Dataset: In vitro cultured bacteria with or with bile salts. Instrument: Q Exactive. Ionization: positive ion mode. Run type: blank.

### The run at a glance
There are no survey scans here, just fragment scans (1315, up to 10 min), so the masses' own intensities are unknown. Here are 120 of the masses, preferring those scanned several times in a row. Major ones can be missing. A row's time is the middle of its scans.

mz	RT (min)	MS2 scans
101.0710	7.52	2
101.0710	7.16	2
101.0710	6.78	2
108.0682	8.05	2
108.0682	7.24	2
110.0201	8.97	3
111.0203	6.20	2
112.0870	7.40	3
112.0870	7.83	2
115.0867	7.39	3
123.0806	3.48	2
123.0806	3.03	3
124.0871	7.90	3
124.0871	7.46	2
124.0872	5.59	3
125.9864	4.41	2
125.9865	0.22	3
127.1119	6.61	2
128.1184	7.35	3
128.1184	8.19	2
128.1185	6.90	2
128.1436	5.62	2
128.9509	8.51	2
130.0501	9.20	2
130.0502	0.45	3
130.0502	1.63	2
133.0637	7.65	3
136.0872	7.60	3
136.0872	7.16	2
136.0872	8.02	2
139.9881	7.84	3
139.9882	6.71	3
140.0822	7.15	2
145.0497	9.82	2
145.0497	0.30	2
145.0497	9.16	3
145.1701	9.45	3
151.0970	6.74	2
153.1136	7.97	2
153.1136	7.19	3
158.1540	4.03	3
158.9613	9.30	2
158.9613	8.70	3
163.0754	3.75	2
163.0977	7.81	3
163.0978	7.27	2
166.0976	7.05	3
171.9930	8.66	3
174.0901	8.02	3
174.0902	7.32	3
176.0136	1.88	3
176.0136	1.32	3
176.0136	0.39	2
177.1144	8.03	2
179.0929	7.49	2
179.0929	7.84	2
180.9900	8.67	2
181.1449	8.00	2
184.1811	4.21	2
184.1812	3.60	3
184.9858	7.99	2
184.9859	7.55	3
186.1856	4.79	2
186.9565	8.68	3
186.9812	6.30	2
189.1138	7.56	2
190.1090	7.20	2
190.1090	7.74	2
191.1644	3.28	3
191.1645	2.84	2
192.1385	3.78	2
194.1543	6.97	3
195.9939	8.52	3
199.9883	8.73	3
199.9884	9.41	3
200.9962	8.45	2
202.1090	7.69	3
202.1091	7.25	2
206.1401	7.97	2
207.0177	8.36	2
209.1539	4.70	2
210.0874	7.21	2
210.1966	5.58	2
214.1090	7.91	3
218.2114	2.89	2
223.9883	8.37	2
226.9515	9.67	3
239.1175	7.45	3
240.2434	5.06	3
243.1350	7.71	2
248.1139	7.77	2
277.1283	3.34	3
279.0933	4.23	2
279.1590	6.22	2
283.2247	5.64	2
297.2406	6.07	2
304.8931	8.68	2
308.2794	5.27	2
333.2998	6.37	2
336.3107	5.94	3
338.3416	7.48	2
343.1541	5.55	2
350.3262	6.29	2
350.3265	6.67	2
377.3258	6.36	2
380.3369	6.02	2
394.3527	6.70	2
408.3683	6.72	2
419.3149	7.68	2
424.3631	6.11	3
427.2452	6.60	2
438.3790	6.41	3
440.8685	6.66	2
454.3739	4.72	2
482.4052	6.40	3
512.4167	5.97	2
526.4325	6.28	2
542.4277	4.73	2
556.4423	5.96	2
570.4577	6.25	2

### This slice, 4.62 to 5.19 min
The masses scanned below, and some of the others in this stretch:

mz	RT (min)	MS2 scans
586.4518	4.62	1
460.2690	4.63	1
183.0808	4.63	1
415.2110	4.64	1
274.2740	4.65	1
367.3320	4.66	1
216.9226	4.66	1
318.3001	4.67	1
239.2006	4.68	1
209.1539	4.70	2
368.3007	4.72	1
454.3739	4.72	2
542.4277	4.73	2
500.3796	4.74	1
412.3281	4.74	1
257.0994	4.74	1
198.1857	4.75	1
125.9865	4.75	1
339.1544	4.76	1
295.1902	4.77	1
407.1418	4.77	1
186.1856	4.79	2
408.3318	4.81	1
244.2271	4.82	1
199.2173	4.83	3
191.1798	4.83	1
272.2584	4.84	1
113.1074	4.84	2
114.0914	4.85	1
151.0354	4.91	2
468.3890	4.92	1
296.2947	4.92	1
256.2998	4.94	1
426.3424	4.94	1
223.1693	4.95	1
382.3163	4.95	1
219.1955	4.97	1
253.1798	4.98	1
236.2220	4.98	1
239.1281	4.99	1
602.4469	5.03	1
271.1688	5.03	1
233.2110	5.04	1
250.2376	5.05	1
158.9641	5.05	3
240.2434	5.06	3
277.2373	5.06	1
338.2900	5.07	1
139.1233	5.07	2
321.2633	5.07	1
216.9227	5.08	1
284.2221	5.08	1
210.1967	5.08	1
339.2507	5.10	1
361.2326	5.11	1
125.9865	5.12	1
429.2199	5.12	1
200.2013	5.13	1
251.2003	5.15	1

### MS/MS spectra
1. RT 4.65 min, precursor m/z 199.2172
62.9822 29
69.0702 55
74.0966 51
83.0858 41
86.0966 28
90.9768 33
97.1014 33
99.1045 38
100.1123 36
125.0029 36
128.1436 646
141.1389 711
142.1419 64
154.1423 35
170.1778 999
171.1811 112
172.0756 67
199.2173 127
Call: Ranked ion formulas (unconfirmed): C12H27N2+ 0.50. The first would be C12H26N2 as [M+H]+. Under C12H27N2+: fragments: 141.1389 C8H17N2+, 128.1436 C8H18N+, 83.0858 C6H11+, 74.0966 C4H12N+, 69.0702 C5H9+.

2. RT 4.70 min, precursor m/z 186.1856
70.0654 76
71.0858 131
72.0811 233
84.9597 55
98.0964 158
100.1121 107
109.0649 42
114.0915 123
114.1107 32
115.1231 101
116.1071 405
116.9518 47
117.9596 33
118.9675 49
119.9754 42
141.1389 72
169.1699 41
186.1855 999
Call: C11H24NO+; most likely C11H23NO as [M+H]+. No structure assigned.
Assigned peaks: 70.0654 C4H8N+ | 71.0858 C5H11+ | 72.0811 C4H10N+ | 98.0964 C6H12N+ loss of C5H12O | 100.1121 C6H14N+ loss of C5H10O | 114.0915 C6H12NO+ loss of C5H12 | 116.1071 C6H14NO+ loss of C5H10 | 186.1855 C11H24NO+ precursor
Chance of each structure for C11H23NO [M+H]+: 0.07 CCC(C)CNC(=O)C(C)C(C)C (in silico) | 0.04 2,3-dimethyl-N-(3-methylbutyl)butanamide, CC(C)CCNC(=O)C(C)C(C)C | 0.89 none of these

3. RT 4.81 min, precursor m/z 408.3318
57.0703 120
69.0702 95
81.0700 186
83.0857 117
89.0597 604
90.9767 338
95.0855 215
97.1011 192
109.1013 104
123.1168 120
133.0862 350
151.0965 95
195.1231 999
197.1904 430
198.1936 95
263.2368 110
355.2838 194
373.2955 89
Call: Tentative composition C21H46NO6+. This spectrum alone may not be enough to confirm it.
Assigned peaks: 57.0703 C4H9+ | 69.0702 C5H9+ | 81.0700 C6H9+ | 83.0857 C6H11+ | 95.0855 C7H11+ | 97.1011 C7H13+ | 109.1013 C8H13+ | 123.1168 C9H15+ | 151.0965 C6H15O4+ | 195.1231 C8H19O5+ | 197.1904 C13H25O+ | 263.2368 C18H31O+ | 355.2838 C21H39O4+ loss of 2 H2O + NH3 | 373.2955 C21H41O5+ loss of H2O + NH3
Chance of each structure for C21H42O6 [M+NH4]+: 0.22 2-[2-[2-(2-tridecoxyethoxy)ethoxy]ethoxy]acetic acid, CCCCCCCCCCCCCOCCOCCOCCOCC(=O)O | 0.78 none of these

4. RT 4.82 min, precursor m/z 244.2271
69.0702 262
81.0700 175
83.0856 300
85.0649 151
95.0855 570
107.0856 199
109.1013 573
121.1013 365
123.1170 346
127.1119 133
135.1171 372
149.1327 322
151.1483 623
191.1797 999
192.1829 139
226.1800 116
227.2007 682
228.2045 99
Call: Ion formula C14H30NO2+; adduct and structure open.
Assigned peaks: 69.0702 C5H9+ | 81.0700 C6H9+ | 83.0856 C6H11+ | 85.0649 C5H9O+ | 95.0855 C7H11+ | 107.0856 C8H11+ | 109.1013 C8H13+ | 121.1013 C9H13+ | 123.1170 C9H15+ | 127.1119 C8H15O+ | 149.1327 C11H17+ | 151.1483 C11H19+ | 191.1797 C14H23+ loss of 2 H2O + NH3 | 227.2007 C14H27O2+ loss of NH3

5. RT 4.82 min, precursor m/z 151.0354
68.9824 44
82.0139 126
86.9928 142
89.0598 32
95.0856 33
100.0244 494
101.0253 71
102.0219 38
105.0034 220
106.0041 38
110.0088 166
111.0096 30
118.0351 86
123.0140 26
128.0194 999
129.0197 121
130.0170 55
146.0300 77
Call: Likely magnesium adduct ion: MgC5H7N2O2+.

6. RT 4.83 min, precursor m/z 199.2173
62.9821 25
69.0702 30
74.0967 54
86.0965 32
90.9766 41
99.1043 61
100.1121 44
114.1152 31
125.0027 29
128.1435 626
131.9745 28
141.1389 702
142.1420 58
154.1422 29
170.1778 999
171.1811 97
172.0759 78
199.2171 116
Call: Small ions: 141.1389 C8H17N2+, 128.1435 C8H18N+, 74.0967 C4H12N+. Ranked ion formulas (unconfirmed): C12H27N2+ 0.38.

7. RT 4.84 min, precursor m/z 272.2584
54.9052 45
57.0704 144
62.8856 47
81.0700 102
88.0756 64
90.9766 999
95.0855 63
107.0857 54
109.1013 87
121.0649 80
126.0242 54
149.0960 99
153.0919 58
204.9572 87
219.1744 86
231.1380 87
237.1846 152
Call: Ion formula C16H34NO2+; adduct and structure open. Some main peaks are unassigned, so the spectrum may be mixed.

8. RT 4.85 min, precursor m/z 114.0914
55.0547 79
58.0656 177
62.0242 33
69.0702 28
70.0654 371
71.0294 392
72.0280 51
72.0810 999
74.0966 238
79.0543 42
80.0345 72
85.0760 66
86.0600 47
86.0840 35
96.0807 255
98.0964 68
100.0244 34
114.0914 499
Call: C6H12NO+; most likely C6H11NO as [M+H]+. No structure assigned.
Assigned peaks: 55.0547 C4H7+ loss of C2H5NO | 58.0656 C3H8N+ loss of C3H4O | 70.0654 C4H8N+ loss of C2H4O | 72.0810 C4H10N+ loss of C2H2O | 79.0543 C6H7+ loss of H2O + NH3 | 86.0600 C4H8NO+ loss of C2H4 | 96.0807 C6H10N+ loss of H2O | 114.0914 C6H12NO+ precursor
Chance of each structure for C6H11NO [M+H]+: 0.04 3-iminohexan-2-one, CCCC(=N)C(C)=O | 0.04 2-Acetylpyrrolidine, CC(=O)C1CCCN1 | 0.03 5-iminohexan-2-one, CC(=N)CCC(C)=O | 0.89 none of these

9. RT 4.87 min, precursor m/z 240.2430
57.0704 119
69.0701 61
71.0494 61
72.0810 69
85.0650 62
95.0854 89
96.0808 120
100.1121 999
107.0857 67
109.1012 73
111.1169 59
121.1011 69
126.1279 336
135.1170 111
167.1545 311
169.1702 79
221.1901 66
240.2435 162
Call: Ion formula C14H30N3+; adduct and structure open.
Assigned peaks: 57.0704 C4H9+ | 69.0701 C5H9+ | 72.0810 C4H10N+ | 95.0854 C7H11+ | 96.0808 C6H10N+ | 100.1121 C6H14N+ | 107.0857 C8H11+ | 109.1012 C8H13+ | 111.1169 C8H15+ | 121.1011 C9H13+ | 126.1279 C8H16N+ | 167.1545 C10H19N2+ loss of C4H11N | 169.1702 C10H21N2+ loss of C4H9N | 240.2435 C14H30N3+ precursor

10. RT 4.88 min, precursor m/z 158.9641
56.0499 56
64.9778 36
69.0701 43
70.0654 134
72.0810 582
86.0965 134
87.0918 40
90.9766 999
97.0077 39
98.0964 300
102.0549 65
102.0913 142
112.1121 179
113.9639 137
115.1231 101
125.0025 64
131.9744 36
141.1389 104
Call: Unassigned.

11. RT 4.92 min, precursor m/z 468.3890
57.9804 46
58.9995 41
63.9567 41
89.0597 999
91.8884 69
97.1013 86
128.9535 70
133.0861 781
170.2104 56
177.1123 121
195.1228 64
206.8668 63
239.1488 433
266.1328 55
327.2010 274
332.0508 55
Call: C24H54NO7+; most likely C24H50O7 as [M+NH4]+. No structure assigned.
Assigned peaks: 97.1013 C7H13+ | 195.1228 C8H19O5+ | 239.1488 C10H23O6+
Chance of each structure for C24H50O7 [M+NH4]+: 0.08 OCCCCCCCCCCCCCCOCCOCCOCCOCCOCCO (in silico) | 0.06 CCCCCCCCCCCCC(O)COCCOCCOCCOCCOCCO | 0.04 Hexaethylene glycol monododecyl ether, CCCCCCCCCCCCOCCOCCOCCOCCOCCOCCO | 0.82 none of these

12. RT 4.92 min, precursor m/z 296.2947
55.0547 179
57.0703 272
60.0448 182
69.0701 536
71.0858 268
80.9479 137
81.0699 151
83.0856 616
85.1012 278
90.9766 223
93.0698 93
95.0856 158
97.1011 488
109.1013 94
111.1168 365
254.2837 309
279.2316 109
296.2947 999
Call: Ion formula C19H38NO+; adduct and structure open.
Assigned peaks: 55.0547 C4H7+ | 57.0703 C4H9+ | 60.0448 C2H6NO+ | 69.0701 C5H9+ | 71.0858 C5H11+ | 81.0699 C6H9+ | 83.0856 C6H11+ | 85.1012 C6H13+ | 93.0698 C7H9+ | 95.0856 C7H11+ | 97.1011 C7H13+ | 109.1013 C8H13+ | 111.1168 C8H15+ | 254.2837 C17H36N+ loss of C2H2O | 296.2947 C19H38NO+ precursor

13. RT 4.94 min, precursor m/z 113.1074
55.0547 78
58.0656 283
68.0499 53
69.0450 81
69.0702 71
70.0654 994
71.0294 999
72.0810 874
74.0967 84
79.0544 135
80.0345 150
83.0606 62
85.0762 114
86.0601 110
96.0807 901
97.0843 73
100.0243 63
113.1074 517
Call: Ion formula C6H13N2+; adduct and structure open.
Assigned peaks: 55.0547 C4H7+ loss of C2H6N2 | 58.0656 C3H8N+ loss of C3H5N | 68.0499 C4H6N+ loss of C2H7N | 69.0450 C3H5N2+ loss of C3H8 | 69.0702 C5H9+ loss of CH4N2 | 70.0654 C4H8N+ loss of C2H5N | 72.0810 C4H10N+ loss of C2H3N | 74.0967 C4H12N+ loss of C2HN | 83.0606 C4H7N2+ loss of C2H6 | 85.0762 C4H9N2+ loss of C2H4 | 96.0807 C6H10N+ loss of NH3 | 113.1074 C6H13N2+ precursor

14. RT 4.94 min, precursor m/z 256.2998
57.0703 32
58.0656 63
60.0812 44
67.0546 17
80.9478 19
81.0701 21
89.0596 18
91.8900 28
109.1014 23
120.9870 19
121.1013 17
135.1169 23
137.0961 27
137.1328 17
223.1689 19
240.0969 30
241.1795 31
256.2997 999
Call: Ion formula C17H38N+; adduct and structure open.

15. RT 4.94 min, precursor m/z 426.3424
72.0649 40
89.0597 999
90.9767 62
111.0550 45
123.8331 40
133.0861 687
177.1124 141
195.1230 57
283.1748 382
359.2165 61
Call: C21H48NO7+; most likely C21H44O7 as [M+NH4]+. No structure assigned.
Assigned peaks: 89.0597 C4H9O2+ | 133.0861 C6H13O3+ | 177.1124 C8H17O4+ | 195.1230 C8H19O5+ | 283.1748 C12H27O7+
Chance of each structure for C21H44O7 [M+NH4]+: 0.07 CCCCCCC(CC)OCCOCCOCCOCCOCCOCCO | 0.06 CCCCCCCC(C)OCCOCCOCCOCCOCCOCCO (in silico) | 0.05 CCCCCCCCCOCCOCCOCCOCCOCCOCCO | 0.04 CCCCC(CCCC)OCCOCCOCCOCCOCCOCCO (in silico) | 0.03 CCCCCC(CCC)OCCOCCOCCOCCOCCOCCO | 0.75 none of these

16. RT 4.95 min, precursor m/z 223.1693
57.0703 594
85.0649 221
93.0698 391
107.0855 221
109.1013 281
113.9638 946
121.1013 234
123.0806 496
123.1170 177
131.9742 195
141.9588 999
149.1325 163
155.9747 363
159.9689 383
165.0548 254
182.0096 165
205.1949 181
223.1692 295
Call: Tentative composition C14H23O2+. Some main peaks are unassigned, so the spectrum may be mixed.

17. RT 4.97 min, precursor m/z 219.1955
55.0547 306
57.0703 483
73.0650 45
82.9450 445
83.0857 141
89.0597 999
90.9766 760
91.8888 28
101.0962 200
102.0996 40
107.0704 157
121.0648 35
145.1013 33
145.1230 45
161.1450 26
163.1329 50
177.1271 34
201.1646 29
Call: [M+H]+ of C12H26O3; best candidate, uncertain: 1-[2-(2-butoxyethoxy)ethoxy]butane, CCCCOCCOCCOCCCC. Likely class: Organooxygen compounds.
Assigned peaks: 55.0547 C4H7+ | 57.0703 C4H9+ | 73.0650 C4H9O+ | 83.0857 C6H11+ | 101.0962 C6H13O+ | 107.0704 C4H11O3+ | 145.1230 C8H17O2+ loss of C4H10O | 163.1329 C8H19O3+ loss of C4H8
Chance of each structure for C12H26O3 [M+H]+: 0.51 1-[2-(2-butoxyethoxy)ethoxy]butane, CCCCOCCOCCOCCCC | 0.49 none of these

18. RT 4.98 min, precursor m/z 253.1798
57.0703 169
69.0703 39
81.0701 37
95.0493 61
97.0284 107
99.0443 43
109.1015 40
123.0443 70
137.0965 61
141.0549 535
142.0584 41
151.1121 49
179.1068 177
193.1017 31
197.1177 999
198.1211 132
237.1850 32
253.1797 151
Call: Ion formula C15H25O3+; adduct and structure open.
Assigned peaks: 57.0703 C4H9+ | 95.0493 C6H7O+ | 97.0284 C5H5O2+ | 99.0443 C5H7O2+ | 109.1015 C8H13+ | 123.0443 C7H7O2+ | 137.0965 C9H13O+ | 141.0549 C7H9O3+ | 151.1121 C10H15O+ | 179.1068 C11H15O2+ loss of C4H10O | 197.1177 C11H17O3+ loss of C4H8 | 253.1797 C15H25O3+ precursor

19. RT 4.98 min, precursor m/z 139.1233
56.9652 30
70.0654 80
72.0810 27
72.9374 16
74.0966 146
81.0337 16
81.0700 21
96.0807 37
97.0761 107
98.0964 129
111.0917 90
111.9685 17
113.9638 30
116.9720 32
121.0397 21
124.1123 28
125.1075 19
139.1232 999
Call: Tentative composition C8H15N2+. This scan alone may not settle the call.
Assigned peaks: 70.0654 C4H8N+ loss of C4H7N | 72.0810 C4H10N+ loss of C4H5N | 74.0966 C4H12N+ loss of C4H3N | 81.0700 C6H9+ loss of C2H6N2 | 96.0807 C6H10N+ loss of C2H5N | 97.0761 C5H9N2+ loss of C3H6 | 98.0964 C6H12N+ loss of C2H3N | 111.0917 C6H11N2+ loss of C2H4 | 125.1075 C7H13N2+ loss of CH2 | 139.1232 C8H15N2+ precursor

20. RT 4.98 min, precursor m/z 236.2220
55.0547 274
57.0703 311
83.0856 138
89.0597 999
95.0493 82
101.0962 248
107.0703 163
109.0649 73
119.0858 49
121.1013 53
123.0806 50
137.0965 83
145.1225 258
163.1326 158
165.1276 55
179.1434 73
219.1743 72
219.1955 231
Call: Elutes with scan 17, and together they fit one molecule, C12H26O3, as [M+H]+ there and [M+NH4]+ here. Likely 1-[2-(2-butoxyethoxy)ethoxy]butane, CCCCOCCOCCOCCCC (C12H26O3, [M+NH4]+).
Assigned peaks: 55.0547 C4H7+ | 57.0703 C4H9+ | 83.0856 C6H11+ | 101.0962 C6H13O+ | 107.0703 C4H11O3+ | 121.1013 C9H13+ | 163.1326 C8H19O3+ loss of C4H11N | 219.1955 C12H27O3+ loss of NH3
Chance of each structure for C12H26O3 [M+NH4]+: 0.74 1-[2-(2-butoxyethoxy)ethoxy]butane, CCCCOCCOCCOCCCC | 0.26 none of these

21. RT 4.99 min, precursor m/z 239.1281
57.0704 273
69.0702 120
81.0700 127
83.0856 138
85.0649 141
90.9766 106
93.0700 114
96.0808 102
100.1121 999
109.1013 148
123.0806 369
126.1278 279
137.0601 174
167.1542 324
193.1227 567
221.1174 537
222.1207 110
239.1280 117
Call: Tentative composition C13H19O4+.
Assigned peaks: 57.0704 C4H9+ | 69.0702 C5H9+ | 81.0700 C6H9+ | 83.0856 C6H11+ | 85.0649 C5H9O+ | 93.0700 C7H9+ | 109.1013 C8H13+ | 123.0806 C8H11O+ | 137.0601 C8H9O2+ | 193.1227 C12H17O2+ loss of CH2O2 | 221.1174 C13H17O3+ loss of H2O | 239.1280 C13H19O4+ precursor

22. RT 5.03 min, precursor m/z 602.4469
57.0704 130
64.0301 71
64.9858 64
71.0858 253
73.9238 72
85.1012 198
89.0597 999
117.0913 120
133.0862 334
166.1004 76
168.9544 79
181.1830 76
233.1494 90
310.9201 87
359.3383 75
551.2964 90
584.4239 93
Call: [M+NH4]+ of C29H60O11; best candidate, uncertain: CCCCCCCCCOCCOCCOCCOCCOCCOCCOCCOCCOCCOCCO.
Assigned peaks: 57.0704 C4H9+ | 71.0858 C5H11+ | 85.1012 C6H13+ | 89.0597 C4H9O2+ | 117.0913 C6H13O2+ | 133.0862 C6H13O3+
Chance of each structure for C29H60O11 [M+NH4]+: 0.55 CCCCCCCCCOCCOCCOCCOCCOCCOCCOCCOCCOCCOCCO | 0.45 none of these

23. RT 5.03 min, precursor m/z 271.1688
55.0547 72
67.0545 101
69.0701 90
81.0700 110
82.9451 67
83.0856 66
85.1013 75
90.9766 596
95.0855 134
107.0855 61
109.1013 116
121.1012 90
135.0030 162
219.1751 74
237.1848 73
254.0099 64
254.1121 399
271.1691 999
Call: Small ions: 121.1012 C9H13+, 109.1013 C8H13+, 107.0855 C8H11+, 95.0855 C7H11+, 85.1013 C6H13+, 83.0856 C6H11+, 81.0700 C6H9+, 69.0701 C5H9+, 67.0545 C5H7+, 55.0547 C4H7+.

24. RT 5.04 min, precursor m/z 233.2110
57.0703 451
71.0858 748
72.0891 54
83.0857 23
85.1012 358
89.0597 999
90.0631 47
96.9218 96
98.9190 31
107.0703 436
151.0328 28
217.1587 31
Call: [M+H]+ of C13H28O3; best candidate, uncertain: 2-(2-nonoxyethoxy)ethanol, CCCCCCCCCOCCOCCO. Likely class: Organooxygen compounds.
Assigned peaks: 57.0703 C4H9+ | 71.0858 C5H11+ | 85.1012 C6H13+ | 107.0703 C4H11O3+
Chance of each structure for C13H28O3 [M+H]+: 0.58 2-(2-nonoxyethoxy)ethanol, CCCCCCCCCOCCOCCO | 0.04 2-[2-(7-methyloctoxy)ethoxy]ethanol, CC(C)CCCCCCOCCOCCO | 0.38 none of these

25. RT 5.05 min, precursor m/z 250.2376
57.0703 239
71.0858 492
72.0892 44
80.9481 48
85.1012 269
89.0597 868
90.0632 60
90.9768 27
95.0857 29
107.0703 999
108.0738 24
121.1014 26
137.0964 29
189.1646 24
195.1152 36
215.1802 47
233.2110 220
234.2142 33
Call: Comes out with scan 24, and the two masses fit one molecule, C13H28O3, as [M+H]+ there and [M+NH4]+ here. The ion is then C13H32NO3+.
Assigned peaks: 57.0703 C4H9+ | 71.0858 C5H11+ | 85.1012 C6H13+ | 107.0703 C4H11O3+ | 233.2110 C13H29O3+ loss of NH3
Chance of each structure for C13H28O3 [M+NH4]+: 0.41 2-(2-nonoxyethoxy)ethanol, CCCCCCCCCOCCOCCO | 0.09 2-[2-(7-methyloctoxy)ethoxy]ethanol, CC(C)CCCCCCOCCOCCO | 0.04 2-[2-(6-methyloctoxy)ethoxy]ethanol, CCC(C)CCCCCOCCOCCO | 0.46 none of these

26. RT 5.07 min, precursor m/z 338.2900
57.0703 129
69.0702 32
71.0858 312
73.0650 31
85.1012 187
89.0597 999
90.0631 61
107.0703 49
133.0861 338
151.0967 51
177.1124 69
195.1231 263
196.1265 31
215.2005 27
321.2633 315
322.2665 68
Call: C17H40NO5+; most likely C17H36O5 as [M+NH4]+. No structure assigned. Likely class: Organooxygen compounds.
Assigned peaks: 57.0703 C4H9+ | 71.0858 C5H11+ | 85.1012 C6H13+ | 107.0703 C4H11O3+ | 151.0967 C6H15O4+ | 195.1231 C8H19O5+ | 321.2633 C17H37O5+ loss of NH3
Chance of each structure for C17H36O5 [M+NH4]+: 0.29 2-[2-[2-(2-nonoxyethoxy)ethoxy]ethoxy]ethanol, CCCCCCCCCOCCOCCOCCOCCO | 0.18 2-[2-[2-[2-(7-methyloctoxy)ethoxy]ethoxy]ethoxy]ethanol, CC(C)CCCCCCOCCOCCOCCOCCO | 0.09 2-[2-[2-[2-(6-methyloctoxy)ethoxy]ethoxy]ethoxy]ethanol, CCC(C)CCCCCOCCOCCOCCOCCO | 0.44 none of these

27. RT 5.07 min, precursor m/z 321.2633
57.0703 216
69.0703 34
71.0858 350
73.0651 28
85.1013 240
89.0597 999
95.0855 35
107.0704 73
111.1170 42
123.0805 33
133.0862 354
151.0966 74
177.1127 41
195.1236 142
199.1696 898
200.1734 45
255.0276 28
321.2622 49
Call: Appears at about the same time as scan 26, and the two masses fit one molecule, C17H36O5, as [M+NH4]+ there and [M+H]+ here. [M+H]+ of C17H36O5; best candidate, uncertain: 2-[2-[2-(2-nonoxyethoxy)ethoxy]ethoxy]ethanol, CCCCCCCCCOCCOCCOCCOCCO.
Assigned peaks: 57.0703 C4H9+ | 71.0858 C5H11+ | 85.1013 C6H13+ | 107.0704 C4H11O3+ | 111.1170 C8H15+ | 151.0966 C6H15O4+ | 195.1236 C8H19O5+ | 321.2622 C17H37O5+ precursor
Chance of each structure for C17H36O5 [M+H]+: 0.52 2-[2-[2-(2-nonoxyethoxy)ethoxy]ethoxy]ethanol, CCCCCCCCCOCCOCCOCCOCCO | 0.04 2-[2-[2-[2-(3-methyloctoxy)ethoxy]ethoxy]ethoxy]ethanol, CCCCCC(C)CCOCCOCCOCCOCCO | 0.44 none of these

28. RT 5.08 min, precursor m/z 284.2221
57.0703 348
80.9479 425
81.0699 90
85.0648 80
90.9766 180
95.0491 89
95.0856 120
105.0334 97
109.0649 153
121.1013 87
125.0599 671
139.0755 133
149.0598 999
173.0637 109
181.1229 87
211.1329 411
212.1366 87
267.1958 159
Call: C16H30NO3+; most likely C16H26O3 as [M+NH4]+. No structure assigned.
Assigned peaks: 57.0703 C4H9+ | 81.0699 C6H9+ | 85.0648 C5H9O+ | 95.0491 C6H7O+ | 95.0856 C7H11+ | 105.0334 C7H5O+ | 109.0649 C7H9O+ | 121.1013 C9H13+ | 125.0599 C7H9O2+ | 139.0755 C8H11O2+ | 149.0598 C9H9O2+ | 181.1229 C11H17O2+ | 211.1329 C12H19O3+ loss of C4H11N | 267.1958 C16H27O3+ loss of NH3

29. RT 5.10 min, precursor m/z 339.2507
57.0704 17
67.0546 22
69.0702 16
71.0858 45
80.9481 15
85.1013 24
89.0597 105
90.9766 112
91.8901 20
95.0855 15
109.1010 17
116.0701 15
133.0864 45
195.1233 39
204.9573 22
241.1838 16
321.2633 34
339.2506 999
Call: Small ions: 133.0864 C6H13O3+, 109.1010 C8H13+, 95.0855 C7H11+, 89.0597 C4H9O2+, 85.1013 C6H13+, 71.0858 C5H11+, 69.0702 C5H9+, 67.0546 C5H7+, 57.0704 C4H9+. Possible markers: 133.0864 (polyethylene glycol unit), 89.0597 (polyethylene glycol unit).

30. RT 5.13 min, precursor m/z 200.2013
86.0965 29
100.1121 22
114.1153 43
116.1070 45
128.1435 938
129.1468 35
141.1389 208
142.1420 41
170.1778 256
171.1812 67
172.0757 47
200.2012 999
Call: C12H26NO+; most likely C12H25NO as [M+H]+. No structure assigned.
Assigned peaks: 116.1070 C6H14NO+ loss of C6H12 | 128.1435 C8H18N+ loss of C4H8O | 200.2012 C12H26NO+ precursor

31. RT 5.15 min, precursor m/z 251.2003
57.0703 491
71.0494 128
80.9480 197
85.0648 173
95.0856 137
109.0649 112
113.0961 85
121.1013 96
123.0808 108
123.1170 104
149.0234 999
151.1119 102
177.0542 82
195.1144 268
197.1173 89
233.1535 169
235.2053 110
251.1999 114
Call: Tentative composition C16H27O2+.

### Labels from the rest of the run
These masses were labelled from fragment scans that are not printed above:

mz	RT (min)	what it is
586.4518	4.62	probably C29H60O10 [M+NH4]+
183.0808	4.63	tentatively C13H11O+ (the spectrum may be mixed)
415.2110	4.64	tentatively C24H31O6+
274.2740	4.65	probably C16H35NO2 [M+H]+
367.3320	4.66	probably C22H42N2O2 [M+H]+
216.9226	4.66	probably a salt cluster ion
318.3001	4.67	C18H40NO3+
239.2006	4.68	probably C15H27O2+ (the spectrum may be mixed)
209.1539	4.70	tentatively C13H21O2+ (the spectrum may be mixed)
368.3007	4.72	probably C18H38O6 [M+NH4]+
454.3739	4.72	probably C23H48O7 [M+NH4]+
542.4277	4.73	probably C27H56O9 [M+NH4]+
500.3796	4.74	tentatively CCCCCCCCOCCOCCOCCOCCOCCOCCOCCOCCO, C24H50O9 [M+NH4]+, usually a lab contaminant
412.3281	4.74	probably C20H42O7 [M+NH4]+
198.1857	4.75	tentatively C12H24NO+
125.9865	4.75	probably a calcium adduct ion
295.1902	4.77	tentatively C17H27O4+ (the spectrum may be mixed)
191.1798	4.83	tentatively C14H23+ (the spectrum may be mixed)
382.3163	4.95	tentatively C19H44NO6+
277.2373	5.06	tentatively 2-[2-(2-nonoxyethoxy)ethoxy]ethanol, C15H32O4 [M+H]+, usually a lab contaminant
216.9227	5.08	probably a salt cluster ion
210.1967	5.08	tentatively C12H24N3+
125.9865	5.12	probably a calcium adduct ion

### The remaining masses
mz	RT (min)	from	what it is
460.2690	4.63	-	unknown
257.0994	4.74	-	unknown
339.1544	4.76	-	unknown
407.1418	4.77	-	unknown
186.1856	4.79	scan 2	probably C11H23NO [M+H]+
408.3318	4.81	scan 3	tentatively C21H46NO6+
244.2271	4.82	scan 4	C14H30NO2+
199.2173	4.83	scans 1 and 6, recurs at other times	unknown (perhaps background, or a peak's tail)
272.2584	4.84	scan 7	probably C16H34NO2+ (the spectrum may be mixed)
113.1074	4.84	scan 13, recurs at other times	C6H13N2+ (perhaps background, or a peak's tail)
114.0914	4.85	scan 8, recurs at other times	probably C6H11NO [M+H]+ (perhaps background, or a peak's tail)
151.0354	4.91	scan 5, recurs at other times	probably a magnesium adduct ion (perhaps background, or a peak's tail)
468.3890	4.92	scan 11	probably C24H50O7 [M+NH4]+
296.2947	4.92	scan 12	C19H38NO+
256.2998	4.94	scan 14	probably C17H38N+
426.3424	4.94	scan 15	probably C21H44O7 [M+NH4]+
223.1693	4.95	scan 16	tentatively C14H23O2+ (the spectrum may be mixed)
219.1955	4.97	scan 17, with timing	probably [M+H]+ of the molecule that gives 236.2220 (likely 1-[2-(2-butoxyethoxy)ethoxy]butane), usually a lab contaminant
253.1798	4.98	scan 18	C15H25O3+
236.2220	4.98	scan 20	likely 1-[2-(2-butoxyethoxy)ethoxy]butane, C12H26O3 [M+NH4]+, usually a lab contaminant
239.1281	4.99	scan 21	tentatively C13H19O4+
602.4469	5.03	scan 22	tentatively CCCCCCCCCOCCOCCOCCOCCOCCOCCOCCOCCOCCOCCO, C29H60O11 [M+NH4]+, usually a lab contaminant
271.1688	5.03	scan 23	unknown
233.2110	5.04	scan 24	tentatively 2-(2-nonoxyethoxy)ethanol, C13H28O3 [M+H]+, usually a lab contaminant
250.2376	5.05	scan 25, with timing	probably [M+NH4]+ of the molecule that gives 233.2110 (tentatively 2-(2-nonoxyethoxy)ethanol), usually a lab contaminant
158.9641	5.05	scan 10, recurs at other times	unknown (perhaps background, or a peak's tail)
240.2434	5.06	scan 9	C14H30N3+
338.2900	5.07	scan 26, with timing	probably [M+NH4]+ of the molecule that gives 321.2633 (C17H36O5), usually a lab contaminant
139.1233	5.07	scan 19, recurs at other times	tentatively C8H15N2+ (perhaps background, or a peak's tail)
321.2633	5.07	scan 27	tentatively 2-[2-[2-(2-nonoxyethoxy)ethoxy]ethoxy]ethanol, C17H36O5 [M+H]+, usually a lab contaminant
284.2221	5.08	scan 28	probably C16H26O3 [M+NH4]+
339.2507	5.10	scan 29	unknown
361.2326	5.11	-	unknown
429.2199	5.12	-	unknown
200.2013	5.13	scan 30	probably C12H25NO [M+H]+
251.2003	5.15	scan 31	tentatively C16H27O2+

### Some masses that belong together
- At 4.98 min, 2 masses probably come from one molecule, likely 1-[2-(2-butoxyethoxy)ethoxy]butane (C12H26O3), usually a lab contaminant: 236.2220 [M+NH4]+ and 219.1955 [M+H]+.
- At 5.04 min, 2 masses probably come from one molecule, tentatively 2-(2-nonoxyethoxy)ethanol (C13H28O3), usually a lab contaminant: 233.2110 [M+H]+ and 250.2376 [M+NH4]+.
- At 5.07 min, 2 masses probably come from one molecule, tentatively 2-[2-[2-(2-nonoxyethoxy)ethoxy]ethoxy]ethanol (C17H36O5), usually a lab contaminant: 321.2633 [M+H]+ and 338.2900 [M+NH4]+.